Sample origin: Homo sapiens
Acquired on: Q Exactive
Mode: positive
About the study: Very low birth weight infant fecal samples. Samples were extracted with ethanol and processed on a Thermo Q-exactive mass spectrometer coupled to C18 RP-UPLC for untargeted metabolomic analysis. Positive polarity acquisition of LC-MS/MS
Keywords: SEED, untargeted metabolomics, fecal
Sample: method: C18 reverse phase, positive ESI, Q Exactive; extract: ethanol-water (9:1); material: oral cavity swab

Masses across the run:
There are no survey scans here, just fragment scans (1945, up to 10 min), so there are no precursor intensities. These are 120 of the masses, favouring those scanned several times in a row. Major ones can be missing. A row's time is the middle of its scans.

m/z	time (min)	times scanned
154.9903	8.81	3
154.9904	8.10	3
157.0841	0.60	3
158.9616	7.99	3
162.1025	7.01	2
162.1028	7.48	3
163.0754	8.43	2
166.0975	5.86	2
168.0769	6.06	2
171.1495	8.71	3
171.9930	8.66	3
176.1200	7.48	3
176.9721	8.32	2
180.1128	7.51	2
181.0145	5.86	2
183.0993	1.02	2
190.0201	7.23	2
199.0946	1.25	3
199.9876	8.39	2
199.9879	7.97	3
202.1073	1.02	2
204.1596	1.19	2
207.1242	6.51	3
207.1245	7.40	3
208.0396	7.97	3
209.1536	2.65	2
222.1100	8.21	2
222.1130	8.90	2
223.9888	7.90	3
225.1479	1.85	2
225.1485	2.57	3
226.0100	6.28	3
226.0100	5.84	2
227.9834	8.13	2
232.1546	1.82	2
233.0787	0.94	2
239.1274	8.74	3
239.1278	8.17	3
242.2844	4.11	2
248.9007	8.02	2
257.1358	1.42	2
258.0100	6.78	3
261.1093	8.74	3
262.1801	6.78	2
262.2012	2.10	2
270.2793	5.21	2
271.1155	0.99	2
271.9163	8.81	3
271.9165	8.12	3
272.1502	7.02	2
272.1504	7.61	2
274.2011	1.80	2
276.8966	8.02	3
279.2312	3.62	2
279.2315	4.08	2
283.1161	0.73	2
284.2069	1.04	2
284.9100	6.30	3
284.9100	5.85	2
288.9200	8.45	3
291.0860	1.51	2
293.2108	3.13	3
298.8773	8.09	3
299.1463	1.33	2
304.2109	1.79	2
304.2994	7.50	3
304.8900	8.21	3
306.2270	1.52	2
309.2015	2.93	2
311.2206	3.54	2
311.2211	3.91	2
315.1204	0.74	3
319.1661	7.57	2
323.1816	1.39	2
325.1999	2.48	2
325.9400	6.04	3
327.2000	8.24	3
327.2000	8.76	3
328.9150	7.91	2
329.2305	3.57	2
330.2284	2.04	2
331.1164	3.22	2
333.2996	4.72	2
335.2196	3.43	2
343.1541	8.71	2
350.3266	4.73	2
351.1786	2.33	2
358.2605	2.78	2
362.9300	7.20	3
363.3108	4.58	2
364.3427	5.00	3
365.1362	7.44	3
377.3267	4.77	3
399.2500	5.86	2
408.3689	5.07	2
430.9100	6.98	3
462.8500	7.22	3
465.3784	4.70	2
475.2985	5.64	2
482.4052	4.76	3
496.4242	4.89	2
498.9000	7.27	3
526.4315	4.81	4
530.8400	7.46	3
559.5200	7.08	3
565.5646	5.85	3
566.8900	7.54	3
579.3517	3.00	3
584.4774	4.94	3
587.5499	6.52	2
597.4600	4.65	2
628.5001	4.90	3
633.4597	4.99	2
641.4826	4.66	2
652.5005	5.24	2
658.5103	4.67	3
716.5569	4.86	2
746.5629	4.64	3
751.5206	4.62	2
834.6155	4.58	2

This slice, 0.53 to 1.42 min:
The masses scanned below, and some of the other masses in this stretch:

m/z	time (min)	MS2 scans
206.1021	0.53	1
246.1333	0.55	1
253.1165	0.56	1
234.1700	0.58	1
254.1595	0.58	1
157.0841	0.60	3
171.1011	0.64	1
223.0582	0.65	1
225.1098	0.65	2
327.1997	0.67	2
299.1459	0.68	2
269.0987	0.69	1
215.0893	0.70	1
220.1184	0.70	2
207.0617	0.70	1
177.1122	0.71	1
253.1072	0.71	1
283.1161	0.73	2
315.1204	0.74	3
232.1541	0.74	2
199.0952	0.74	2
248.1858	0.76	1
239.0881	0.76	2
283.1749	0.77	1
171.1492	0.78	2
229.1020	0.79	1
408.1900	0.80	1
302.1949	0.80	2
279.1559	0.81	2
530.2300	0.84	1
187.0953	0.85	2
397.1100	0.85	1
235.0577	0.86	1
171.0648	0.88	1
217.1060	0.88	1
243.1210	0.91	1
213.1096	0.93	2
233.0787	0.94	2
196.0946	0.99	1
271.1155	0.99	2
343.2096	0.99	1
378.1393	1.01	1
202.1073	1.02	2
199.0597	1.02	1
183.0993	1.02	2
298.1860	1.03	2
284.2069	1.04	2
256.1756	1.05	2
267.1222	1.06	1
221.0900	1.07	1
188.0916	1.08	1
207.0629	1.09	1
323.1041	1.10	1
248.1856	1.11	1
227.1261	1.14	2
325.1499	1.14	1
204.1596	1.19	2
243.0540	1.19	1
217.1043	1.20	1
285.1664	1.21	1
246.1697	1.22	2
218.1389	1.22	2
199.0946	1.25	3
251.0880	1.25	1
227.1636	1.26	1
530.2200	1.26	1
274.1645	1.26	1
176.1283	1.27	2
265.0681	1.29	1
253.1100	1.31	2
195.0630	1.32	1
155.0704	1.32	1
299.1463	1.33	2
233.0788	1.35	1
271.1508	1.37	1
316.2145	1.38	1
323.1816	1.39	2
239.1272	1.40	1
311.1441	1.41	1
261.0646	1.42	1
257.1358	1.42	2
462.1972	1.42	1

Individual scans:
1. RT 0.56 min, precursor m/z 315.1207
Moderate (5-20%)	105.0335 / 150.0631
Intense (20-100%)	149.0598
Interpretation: Likely Diethylene glycol dibenzoate, O=C(OCCOCCOC(=O)c1ccccc1)c1ccccc1 (C18H18O5, [M+H]+). Confidence 0.84.
Chance of each structure for C18H18O5 [M+H]+:
  Diethylene glycol dibenzoate, O=C(OCCOCCOC(=O)c1ccccc1)c1ccccc1 0.84
  something else 0.16
Annotated peaks:
  149.0598 = C9H9O2+ (*CCOC(=O)c1ccccc1)
  105.0335 = C7H5O+ benzoyl

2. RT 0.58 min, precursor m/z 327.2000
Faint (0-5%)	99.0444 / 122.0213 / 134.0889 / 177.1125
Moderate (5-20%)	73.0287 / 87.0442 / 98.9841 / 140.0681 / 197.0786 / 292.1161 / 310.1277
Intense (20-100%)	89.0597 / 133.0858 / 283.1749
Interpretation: Tentatively heptaethylene glycol, OCCOCCOCCOCCOCCOCCOCCO (C14H30O8, [M+H]+). Confidence 0.58.
Chance of each structure for C14H30O8 [M+H]+:
  heptaethylene glycol, OCCOCCOCCOCCOCCOCCOCCO 0.58
  something else 0.42
Annotated peaks:
  283.1749 = C12H27O7+ (loss of C2H4O)
  177.1125 = C8H17O4+
  133.0858 = C6H13O3+
  99.0444 = C5H7O2+
  89.0597 = C4H9O2+
  87.0442 = C4H7O2+
  73.0287 = C3H5O2+

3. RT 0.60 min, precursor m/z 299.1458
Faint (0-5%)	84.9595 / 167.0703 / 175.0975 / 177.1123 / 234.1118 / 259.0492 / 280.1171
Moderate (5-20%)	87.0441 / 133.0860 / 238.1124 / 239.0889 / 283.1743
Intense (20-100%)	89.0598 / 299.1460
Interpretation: Best ion formula, uncertain: C13H24NaO6+. A better scan would help confirm this. Confidence 0.69.
Annotated peaks:
  299.1460 = precursor
  239.0889 = C10H16NaO5+ (loss of C3H8O)
  177.1123 = C8H17O4+
  175.0975 = C8H15O4+
  133.0860 = C6H13O3+
  89.0598 = C4H9O2+
  87.0441 = C4H7O2+

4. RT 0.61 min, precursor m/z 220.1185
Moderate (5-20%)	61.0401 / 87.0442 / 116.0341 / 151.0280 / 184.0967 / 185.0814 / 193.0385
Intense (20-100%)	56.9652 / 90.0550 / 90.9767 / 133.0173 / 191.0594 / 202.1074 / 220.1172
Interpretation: Likely pantothenic acid, CC(C)(CO)C(O)C(=O)NCCC(=O)O or a close isomer (C9H17NO5, [M+H]+). Confidence 0.76.
Chance of each structure for C9H17NO5 [M+H]+:
  pantothenic acid, CC(C)(CO)C(O)C(=O)NCCC(=O)O 0.49
  CC(C)(CO)C(O)C(=O)OCCC(N)=O 0.05
  3-[(2,4-dihydroxy-4-methylpentanoyl)amino]propanoic acid, CC(C)(O)CC(O)C(=O)NCCC(=O)O 0.04
  something else 0.42
Annotated peaks:
  220.1172 = precursor
  202.1074 = C9H16NO4+ (loss of H2O)
  185.0814 = C9H13O4+ (loss of H2O + NH3)
  184.0967 = C9H14NO3+ (loss of 2 H2O)
  116.0341 = C4H6NO3+
  90.0550 = C3H8NO2+
  87.0442 = C4H7O2+

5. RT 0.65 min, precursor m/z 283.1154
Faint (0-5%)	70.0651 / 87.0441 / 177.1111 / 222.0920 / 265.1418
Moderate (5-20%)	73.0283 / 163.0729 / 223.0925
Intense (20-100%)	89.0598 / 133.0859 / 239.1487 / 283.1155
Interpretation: Likely formula C12H20O6 ([M+Na]+, ion C12H20NaO6+). A better scan would help confirm this. Confidence 0.88.
Annotated peaks:
  283.1155 = precursor
  223.0925 = C10H16NaO4+ (loss of C2H4O2)
  163.0729 = C8H12NaO2+
  133.0859 = C6H13O3+
  89.0598 = C4H9O2+
  87.0441 = C4H7O2+
  73.0283 = C3H5O2+

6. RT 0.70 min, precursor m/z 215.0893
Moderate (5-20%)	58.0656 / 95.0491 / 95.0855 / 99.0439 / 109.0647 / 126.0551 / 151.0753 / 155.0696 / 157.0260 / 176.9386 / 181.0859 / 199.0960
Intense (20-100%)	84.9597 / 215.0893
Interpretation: Best ion formula, uncertain: C8H16NaO5+. This spectrum alone may not be enough to confirm it.

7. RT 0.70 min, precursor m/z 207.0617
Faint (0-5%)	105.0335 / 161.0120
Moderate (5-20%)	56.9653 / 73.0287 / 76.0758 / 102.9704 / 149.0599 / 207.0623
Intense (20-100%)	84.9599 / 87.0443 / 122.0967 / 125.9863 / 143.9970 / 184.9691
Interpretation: Best ion formula, uncertain: C9H12NaO4+. This ion alone may not settle the call. Much of the strong signal is not assigned to this ion.

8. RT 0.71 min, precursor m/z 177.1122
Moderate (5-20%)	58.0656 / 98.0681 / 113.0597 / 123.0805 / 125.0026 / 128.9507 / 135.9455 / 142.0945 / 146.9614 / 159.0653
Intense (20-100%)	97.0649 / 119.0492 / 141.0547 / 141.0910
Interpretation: Likely formula C8H16O4 ([M+H]+, ion C8H17O4+). Confidence 0.96.
Annotated peaks:
  141.0910 = C8H13O2+ (loss of 2 H2O)
  123.0805 = C8H11O+ (loss of 3 H2O)
  113.0597 = C6H9O2+
  97.0649 = C6H9O+

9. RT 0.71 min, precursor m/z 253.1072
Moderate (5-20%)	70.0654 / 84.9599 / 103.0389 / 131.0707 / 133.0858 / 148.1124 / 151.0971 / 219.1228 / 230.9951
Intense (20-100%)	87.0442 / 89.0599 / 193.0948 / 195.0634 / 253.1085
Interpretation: Best ion formula, uncertain: C13H17O5+. Confidence 0.57.
Annotated peaks:
  253.1085 = precursor
  133.0858 = C6H13O3+
  131.0707 = C6H11O3+
  103.0389 = C4H7O3+
  89.0599 = C4H9O2+
  87.0442 = C4H7O2+

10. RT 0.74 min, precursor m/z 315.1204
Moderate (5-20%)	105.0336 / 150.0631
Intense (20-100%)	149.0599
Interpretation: Best ion formula, uncertain: C18H19O5+. This ion alone may not settle the call. Confidence 0.54.
Annotated peaks:
  149.0599 = C9H9O2+
  105.0336 = C7H5O+

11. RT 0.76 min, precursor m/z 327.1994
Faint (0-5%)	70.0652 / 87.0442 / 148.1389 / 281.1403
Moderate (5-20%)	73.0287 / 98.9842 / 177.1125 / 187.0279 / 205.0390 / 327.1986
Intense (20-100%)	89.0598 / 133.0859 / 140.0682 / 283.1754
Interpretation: Tentatively heptaethylene glycol, OCCOCCOCCOCCOCCOCCOCCO (C14H30O8, [M+H]+). Confidence 0.57. Likely class: Organooxygen compounds.
Chance of each structure for C14H30O8 [M+H]+:
  heptaethylene glycol, OCCOCCOCCOCCOCCOCCOCCO 0.57
  something else 0.43
Annotated peaks:
  327.1986 = precursor
  283.1754 = C12H27O7+ (loss of C2H4O)
  177.1125 = C8H17O4+
  133.0859 = C6H13O3+
  89.0598 = C4H9O2+
  87.0442 = C4H7O2+
  73.0287 = C3H5O2+

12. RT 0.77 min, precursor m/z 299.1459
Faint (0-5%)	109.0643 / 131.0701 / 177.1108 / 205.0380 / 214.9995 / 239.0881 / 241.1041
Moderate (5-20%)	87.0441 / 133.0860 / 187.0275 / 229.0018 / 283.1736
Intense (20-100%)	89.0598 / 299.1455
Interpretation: Best ion formula, uncertain: C13H24NaO6+. A better scan would help confirm this. Confidence 0.78.
Annotated peaks:
  299.1455 = precursor
  241.1041 = C10H18NaO5+ (loss of C3H6O)
  239.0881 = C10H16NaO5+ (loss of C3H8O)
  133.0860 = C6H13O3+
  131.0701 = C6H11O3+
  109.0643 = C7H9O+
  89.0598 = C4H9O2+
  87.0441 = C4H7O2+

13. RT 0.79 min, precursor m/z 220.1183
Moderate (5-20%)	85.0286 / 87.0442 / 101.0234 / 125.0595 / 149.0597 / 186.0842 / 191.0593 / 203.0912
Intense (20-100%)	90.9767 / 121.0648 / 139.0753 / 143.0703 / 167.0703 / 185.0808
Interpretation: Likely formula C9H14O5 ([M+NH4]+, ion C9H18NO5+). Confidence 0.98.
Chance of each structure for C9H14O5 [M+NH4]+:
  3-hydroxy-4-(6-oxooxan-2-yl)butanoic acid, O=C(O)CC(O)CC1CCCC(=O)O1 0.04
  4-oxononanedioic acid, O=C(O)CCCCC(=O)CCC(=O)O 0.04
  O=C(O)CCC1CCC(CC(=O)O)O1 (in silico) 0.03
  something else 0.89
Annotated peaks:
  203.0912 = C9H15O5+ (loss of NH3)
  185.0808 = C9H13O4+ (loss of H2O + NH3)
  167.0703 = C9H11O3+ (loss of 2 H2O + NH3)
  149.0597 = C9H9O2+
  143.0703 = C7H11O3+ (loss of C2H7NO2)
  139.0753 = C8H11O2+
  125.0595 = C7H9O2+
  121.0648 = C8H9O+
  101.0234 = C4H5O3+
  87.0442 = C4H7O2+
  85.0286 = C4H5O2+

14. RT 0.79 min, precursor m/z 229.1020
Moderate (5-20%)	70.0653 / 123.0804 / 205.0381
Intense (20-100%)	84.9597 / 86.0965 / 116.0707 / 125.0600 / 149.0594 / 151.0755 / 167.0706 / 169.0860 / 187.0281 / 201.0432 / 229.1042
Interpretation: Small ions: 116.0707 C5H10NO2+, 86.0965 C5H12N+, 70.0653 C4H8N+. Possible markers: 86.0965 (leucine or isoleucine immonium), 70.0653 (proline immonium).

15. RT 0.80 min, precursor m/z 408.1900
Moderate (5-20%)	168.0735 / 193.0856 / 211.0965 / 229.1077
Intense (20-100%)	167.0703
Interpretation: Tentatively COc1cc(CC(O)CO)cc(OC)c1OC1OC(CO)C(O)C(O)C1O or a related isomer (C17H26O10, [M+NH4]+). Confidence 0.53.
Annotated peaks:
  229.1077 = C11H17O5+
  211.0965 = C11H15O4+
  193.0856 = C11H13O3+
  167.0703 = C9H11O3+

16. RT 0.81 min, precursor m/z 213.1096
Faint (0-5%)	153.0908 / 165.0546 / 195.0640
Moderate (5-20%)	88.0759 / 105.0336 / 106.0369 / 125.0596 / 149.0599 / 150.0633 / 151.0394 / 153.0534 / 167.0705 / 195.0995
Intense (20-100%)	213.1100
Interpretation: Best ion formula, uncertain: C9H18NaO4+. This spectrum alone may not be enough to confirm it.

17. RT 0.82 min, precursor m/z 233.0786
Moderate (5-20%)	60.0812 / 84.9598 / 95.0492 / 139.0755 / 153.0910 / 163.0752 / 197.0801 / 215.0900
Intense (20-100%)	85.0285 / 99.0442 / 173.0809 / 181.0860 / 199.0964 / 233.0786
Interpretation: Best ion formula, uncertain: C11H14NaO4+. A better scan would help confirm this. Confidence 0.85.
Annotated peaks:
  233.0786 = precursor
  181.0860 = C10H13O3+ (loss of CHNaO)
  173.0809 = C8H13O4+ (loss of C3HNa)
  163.0752 = C10H11O2+ (loss of CH3NaO2)
  153.0910 = C9H13O2+ (loss of C2HNaO2)
  139.0755 = C8H11O2+ (loss of C3H3NaO2)
  99.0442 = C5H7O2+
  95.0492 = C6H7O+
  85.0285 = C4H5O2+

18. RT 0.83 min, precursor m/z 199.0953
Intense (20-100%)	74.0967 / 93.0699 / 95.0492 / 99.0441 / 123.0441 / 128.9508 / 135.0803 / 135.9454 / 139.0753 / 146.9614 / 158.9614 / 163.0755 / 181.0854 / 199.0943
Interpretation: Appears at about the same time as scan 8, and together they fit one molecule, C8H16O4, as [M+H]+ there and [M+Na]+ here. Going by this scan only: Mass differences fit H2O to 181.0854, C2H4O2 to 139.0753, CH2O2 + H2O to 135.0803. Small ions: 93.0699 C7H9+.

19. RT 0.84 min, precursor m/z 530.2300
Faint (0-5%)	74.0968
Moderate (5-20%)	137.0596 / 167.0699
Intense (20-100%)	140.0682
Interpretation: Best ion formula, uncertain: C21H37N3NaO11+. This ion alone may not settle the call. Confidence 0.72.
Annotated peaks:
  167.0699 = C9H11O3+
  140.0682 = C5H11NNaO2+
  137.0596 = C8H9O2+
  74.0968 = C4H12N+

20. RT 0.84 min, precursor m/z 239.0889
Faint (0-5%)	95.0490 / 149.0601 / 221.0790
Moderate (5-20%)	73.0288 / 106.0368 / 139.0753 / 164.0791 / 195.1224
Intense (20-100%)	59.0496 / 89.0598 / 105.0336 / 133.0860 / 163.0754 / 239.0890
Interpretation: Best ion formula, uncertain: C10H16NaO5+. A better scan would help confirm this. Confidence 0.78.
Annotated peaks:
  239.0890 = precursor
  221.0790 = C10H14NaO4+ (loss of H2O)
  163.0754 = C10H11O2+
  139.0753 = C8H11O2+
  133.0860 = C6H13O3+
  105.0336 = C7H5O+
  95.0490 = C6H7O+
  89.0598 = C4H9O2+
  73.0288 = C3H5O2+
  59.0496 = C3H7O+

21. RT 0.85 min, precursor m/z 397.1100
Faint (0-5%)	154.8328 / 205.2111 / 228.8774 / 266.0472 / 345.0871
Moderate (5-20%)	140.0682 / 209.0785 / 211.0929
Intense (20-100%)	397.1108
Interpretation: Best ion formula, uncertain: C16H22NaO10+. A better scan would help confirm this.

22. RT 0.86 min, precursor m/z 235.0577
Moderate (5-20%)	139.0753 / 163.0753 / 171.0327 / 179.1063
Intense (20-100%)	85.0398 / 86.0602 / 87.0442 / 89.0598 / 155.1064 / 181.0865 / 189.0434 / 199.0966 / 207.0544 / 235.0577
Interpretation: Best ion formula, uncertain: C10H12NaO5+. This ion alone may not settle the call. Much of the strong signal is not assigned to this ion.

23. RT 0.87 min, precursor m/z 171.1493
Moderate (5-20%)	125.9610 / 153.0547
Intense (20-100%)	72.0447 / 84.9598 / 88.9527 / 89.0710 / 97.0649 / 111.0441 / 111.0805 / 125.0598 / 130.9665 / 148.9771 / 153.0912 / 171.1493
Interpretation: Best ion formula, uncertain: C9H19N2O+. Much of the strong signal is not assigned to this ion.

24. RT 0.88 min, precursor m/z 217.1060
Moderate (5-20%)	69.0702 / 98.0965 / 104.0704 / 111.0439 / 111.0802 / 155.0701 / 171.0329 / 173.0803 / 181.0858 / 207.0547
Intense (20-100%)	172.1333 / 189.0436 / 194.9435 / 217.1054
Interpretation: Best ion formula, uncertain: C9H14N4NaO+. A better scan would help confirm this. Much of the strong signal is not assigned to this ion.

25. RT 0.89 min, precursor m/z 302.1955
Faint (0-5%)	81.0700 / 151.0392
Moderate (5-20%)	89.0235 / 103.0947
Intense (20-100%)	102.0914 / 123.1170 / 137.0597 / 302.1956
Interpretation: Tentatively CC1(C)CC(OC(=O)CCC(=O)O)CC(C)(C)N1CCO (C15H27NO5, [M+H]+). Confidence 0.62.
Chance of each structure for C15H27NO5 [M+H]+:
  CC1(C)CC(OC(=O)CCC(=O)O)CC(C)(C)N1CCO 0.62
  CC1(C)CC(O)CC(C)(C)N1CCOC(=O)CCC(=O)O 0.05
  CCON1C(C)(C)CC(OC(=O)CCC(=O)O)CC1(C)C 0.04
  CC(O)N1C(C)(C)CC(OC(=O)CCC(=O)O)CC1(C)C 0.03
  something else 0.26
Annotated peaks:
  302.1956 = precursor
  151.0392 = C8H7O3+
  137.0597 = C8H9O2+
  123.1170 = C9H15+
  102.0914 = C5H12NO+
  89.0235 = C3H5O3+
  81.0700 = C6H9+

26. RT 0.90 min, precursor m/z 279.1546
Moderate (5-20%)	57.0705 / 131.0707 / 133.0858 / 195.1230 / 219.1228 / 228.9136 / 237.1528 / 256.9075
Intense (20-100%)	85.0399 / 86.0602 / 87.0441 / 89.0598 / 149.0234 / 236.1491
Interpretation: Ranked ion formulas (unconfirmed): C11H23N2O6+ 0.32. Mass differences fit HNCO to 236.1491. Small ions: 89.0598 C4H9O2+, 87.0441 C4H7O2+, 86.0602 C4H8NO+, 85.0399 C3H5N2O+, 57.0705 C4H9+. Possible markers: 89.0598 (polyethylene glycol unit).

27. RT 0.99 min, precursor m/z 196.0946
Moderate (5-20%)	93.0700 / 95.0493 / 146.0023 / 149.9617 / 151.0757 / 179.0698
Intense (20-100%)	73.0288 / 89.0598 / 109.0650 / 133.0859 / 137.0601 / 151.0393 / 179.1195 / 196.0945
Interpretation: Ion formula C8H15NNaO3+; adduct and structure open. This ion alone may not settle the call. Confidence 0.96.
Annotated peaks:
  196.0945 = precursor
  137.0601 = C8H9O2+
  133.0859 = C6H13O3+ (loss of C2H2NNa)
  109.0650 = C7H9O+
  95.0493 = C6H7O+
  93.0700 = C7H9+
  89.0598 = C4H9O2+
  73.0288 = C3H5O2+

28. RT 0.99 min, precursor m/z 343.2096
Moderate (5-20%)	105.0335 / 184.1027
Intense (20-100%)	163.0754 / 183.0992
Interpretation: Ion formula C16H32NaO6+; adduct and structure open. Confidence 0.97.
Annotated peaks:
  183.0992 = C8H16NaO3+
  163.0754 = C10H11O2+
  105.0335 = C7H5O+

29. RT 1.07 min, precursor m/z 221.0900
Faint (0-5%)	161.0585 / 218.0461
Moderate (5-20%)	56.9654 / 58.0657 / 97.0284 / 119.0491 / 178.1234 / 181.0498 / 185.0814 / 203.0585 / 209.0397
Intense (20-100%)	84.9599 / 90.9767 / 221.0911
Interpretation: Small ions: 58.0657 C3H8N+.

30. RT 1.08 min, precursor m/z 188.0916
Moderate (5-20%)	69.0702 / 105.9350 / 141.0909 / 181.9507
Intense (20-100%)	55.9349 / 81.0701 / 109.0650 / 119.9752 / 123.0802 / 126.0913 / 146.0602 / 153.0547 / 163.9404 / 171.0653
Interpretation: Ion formula C8H14NO4+; adduct and structure open.

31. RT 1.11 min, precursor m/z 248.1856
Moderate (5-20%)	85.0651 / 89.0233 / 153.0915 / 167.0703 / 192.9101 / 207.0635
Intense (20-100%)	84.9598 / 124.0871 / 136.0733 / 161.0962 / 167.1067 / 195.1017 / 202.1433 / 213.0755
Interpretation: Ion formula C12H26NO4+; adduct and structure open. Confidence 0.90.
Annotated peaks:
  202.1433 = C10H20NO3+ (loss of C2H6O)
  167.1067 = C10H15O2+
  153.0915 = C9H13O2+
  89.0233 = C3H5O3+
  85.0651 = C5H9O+

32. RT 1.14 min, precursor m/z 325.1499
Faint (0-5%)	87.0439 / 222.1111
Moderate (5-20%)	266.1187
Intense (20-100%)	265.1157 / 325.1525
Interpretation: Best ion formula, uncertain: C17H22N2NaO3+. This ion alone may not settle the call. Much of the strong signal is not assigned to this ion.

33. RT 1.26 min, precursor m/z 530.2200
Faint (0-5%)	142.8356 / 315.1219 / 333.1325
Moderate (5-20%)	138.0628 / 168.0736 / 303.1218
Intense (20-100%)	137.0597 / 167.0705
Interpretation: Likely formula C24H32O12 ([M+NH4]+, ion C24H36NO12+). Confidence 0.99.
Annotated peaks:
  303.1218 = C17H19O5+
  167.0705 = C9H11O3+
  137.0597 = C8H9O2+

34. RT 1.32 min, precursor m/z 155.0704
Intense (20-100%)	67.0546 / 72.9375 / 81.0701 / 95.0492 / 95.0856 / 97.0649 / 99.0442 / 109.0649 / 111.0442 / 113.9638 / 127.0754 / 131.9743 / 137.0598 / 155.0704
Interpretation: Ion formula C8H11O3+; adduct and structure open. Confidence 1.00.
Annotated peaks:
  155.0704 = precursor
  137.0598 = C8H9O2+ (loss of H2O)
  127.0754 = C7H11O2+ (loss of CO)
  111.0442 = C6H7O2+ (loss of C2H4O)
  109.0649 = C7H9O+ (loss of CH2O2)
  99.0442 = C5H7O2+ (loss of C3H4O)
  97.0649 = C6H9O+ (loss of C2H2O2)
  95.0492 = C6H7O+ (loss of C2H4O2)
  81.0701 = C6H9+ (loss of C2H2O3)
  67.0546 = C5H7+ (loss of C3H4O3)

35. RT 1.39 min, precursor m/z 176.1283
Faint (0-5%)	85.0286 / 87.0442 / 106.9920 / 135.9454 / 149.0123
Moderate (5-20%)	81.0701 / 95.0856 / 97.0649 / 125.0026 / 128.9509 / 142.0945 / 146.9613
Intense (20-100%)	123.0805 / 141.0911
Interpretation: Likely formula C8H14O3 ([M+NH4]+, ion C8H18NO3+). Confidence 0.94.
Chance of each structure for C8H14O3 [M+NH4]+:
  5-ethyl-5-[(1R)-1-hydroxyethyl]oxolan-2-one, CCC1(C(C)O)CCC(=O)O1 0.05
  4-ethyl-5-oxohexanoic acid, CCC(CCC(=O)O)C(C)=O 0.05
  6-(1-hydroxyethyl)-5-methyloxan-2-one, CC(O)C1OC(=O)CCC1C 0.04
  something else 0.86
Annotated peaks:
  141.0911 = C8H13O2+ (loss of H2O + NH3)
  123.0805 = C8H11O+ (loss of 2 H2O + NH3)
  97.0649 = C6H9O+
  95.0856 = C7H11+
  87.0442 = C4H7O2+ (loss of C4H11NO)
  81.0701 = C6H9+

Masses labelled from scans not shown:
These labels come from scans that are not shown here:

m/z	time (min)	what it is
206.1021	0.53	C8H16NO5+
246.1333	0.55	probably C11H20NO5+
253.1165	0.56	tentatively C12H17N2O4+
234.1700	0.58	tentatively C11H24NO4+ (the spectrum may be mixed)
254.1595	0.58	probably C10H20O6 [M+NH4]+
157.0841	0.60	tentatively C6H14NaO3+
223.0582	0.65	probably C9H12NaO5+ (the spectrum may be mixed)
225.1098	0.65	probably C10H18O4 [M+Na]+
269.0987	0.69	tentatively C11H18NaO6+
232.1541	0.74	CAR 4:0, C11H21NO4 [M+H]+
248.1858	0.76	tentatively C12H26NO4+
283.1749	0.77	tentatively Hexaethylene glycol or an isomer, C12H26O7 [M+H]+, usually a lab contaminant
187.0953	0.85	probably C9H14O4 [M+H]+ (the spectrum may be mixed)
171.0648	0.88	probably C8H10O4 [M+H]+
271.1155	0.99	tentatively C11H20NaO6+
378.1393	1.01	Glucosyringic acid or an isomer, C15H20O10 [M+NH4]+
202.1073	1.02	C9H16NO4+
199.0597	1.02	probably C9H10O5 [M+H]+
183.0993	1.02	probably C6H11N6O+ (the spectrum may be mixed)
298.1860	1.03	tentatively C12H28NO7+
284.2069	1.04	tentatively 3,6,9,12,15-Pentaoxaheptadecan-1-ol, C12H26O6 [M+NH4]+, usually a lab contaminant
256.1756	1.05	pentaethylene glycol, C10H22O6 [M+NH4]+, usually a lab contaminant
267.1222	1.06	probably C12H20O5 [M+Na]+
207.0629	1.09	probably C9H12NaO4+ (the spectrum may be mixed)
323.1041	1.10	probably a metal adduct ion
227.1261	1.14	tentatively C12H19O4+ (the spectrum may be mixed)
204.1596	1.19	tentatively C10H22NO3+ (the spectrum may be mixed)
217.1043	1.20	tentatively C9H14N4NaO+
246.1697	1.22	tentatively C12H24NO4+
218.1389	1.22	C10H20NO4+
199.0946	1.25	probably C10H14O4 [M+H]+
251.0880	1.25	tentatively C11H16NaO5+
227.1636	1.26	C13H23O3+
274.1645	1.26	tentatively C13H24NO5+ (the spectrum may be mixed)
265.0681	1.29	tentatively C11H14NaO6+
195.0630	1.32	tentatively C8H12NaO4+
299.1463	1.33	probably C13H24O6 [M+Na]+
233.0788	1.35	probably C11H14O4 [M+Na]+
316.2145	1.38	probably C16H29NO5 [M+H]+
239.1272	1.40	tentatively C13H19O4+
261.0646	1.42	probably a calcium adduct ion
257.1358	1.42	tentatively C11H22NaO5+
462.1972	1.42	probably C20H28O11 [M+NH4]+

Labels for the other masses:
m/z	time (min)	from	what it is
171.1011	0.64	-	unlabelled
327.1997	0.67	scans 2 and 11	tentatively heptaethylene glycol, C14H30O8 [M+H]+, usually a lab contaminant
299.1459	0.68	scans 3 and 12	tentatively C13H24NaO6+
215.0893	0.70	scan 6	tentatively C8H16NaO5+
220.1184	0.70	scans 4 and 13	likely pantothenic acid or an isomer, C9H17NO5 [M+H]+
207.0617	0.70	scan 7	tentatively C9H12NaO4+ (the spectrum may be mixed)
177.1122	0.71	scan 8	probably C8H16O4 [M+H]+
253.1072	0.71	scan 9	tentatively C13H17O5+
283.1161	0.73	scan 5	probably C12H20O6 [M+Na]+
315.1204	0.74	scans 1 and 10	likely Diethylene glycol dibenzoate, C18H18O5 [M+H]+, usually a lab contaminant
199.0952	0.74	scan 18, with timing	probably [M+Na]+ of the molecule that gives 177.1122 (C8H16O4)
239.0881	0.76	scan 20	tentatively C10H16NaO5+
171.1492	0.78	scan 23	tentatively C9H19N2O+ (the spectrum may be mixed)
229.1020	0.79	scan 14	unlabelled
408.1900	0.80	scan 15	tentatively COc1cc(CC(O)CO)cc(OC)c1OC1OC(CO)C(O)C(O)C1O or an isomer, C17H26O10 [M+NH4]+
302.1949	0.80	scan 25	tentatively CC1(C)CC(OC(=O)CCC(=O)O)CC(C)(C)N1CCO, C15H27NO5 [M+H]+, usually a lab contaminant
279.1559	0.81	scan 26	unlabelled
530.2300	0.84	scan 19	tentatively C21H37N3NaO11+
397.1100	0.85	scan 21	tentatively C16H22NaO10+
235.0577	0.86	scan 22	tentatively C10H12NaO5+ (the spectrum may be mixed)
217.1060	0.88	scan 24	tentatively C9H14N4NaO+ (the spectrum may be mixed)
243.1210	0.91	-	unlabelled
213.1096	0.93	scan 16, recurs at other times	tentatively C9H18NaO4+ (perhaps background, or a peak's tail)
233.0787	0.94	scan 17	tentatively C11H14NaO4+
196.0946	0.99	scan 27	probably C8H15NNaO3+
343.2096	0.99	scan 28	C16H32NaO6+
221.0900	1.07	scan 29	unlabelled
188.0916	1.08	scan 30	probably C8H14NO4+
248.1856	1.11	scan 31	C12H26NO4+
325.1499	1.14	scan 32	tentatively C17H22N2NaO3+ (the spectrum may be mixed)
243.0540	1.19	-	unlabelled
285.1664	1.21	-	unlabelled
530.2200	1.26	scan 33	probably C24H32O12 [M+NH4]+
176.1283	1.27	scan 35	probably C8H14O3 [M+NH4]+
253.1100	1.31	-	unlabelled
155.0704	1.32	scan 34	C8H11O3+
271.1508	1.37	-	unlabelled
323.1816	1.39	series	probably an ethoxylated polymer, in a series 44.026 Da apart in neutral mass
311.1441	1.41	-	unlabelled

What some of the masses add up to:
- At 0.71 min, 2 masses probably come from one molecule, C8H16O4: 177.1122 [M+H]+ and 199.0952 [M+Na]+.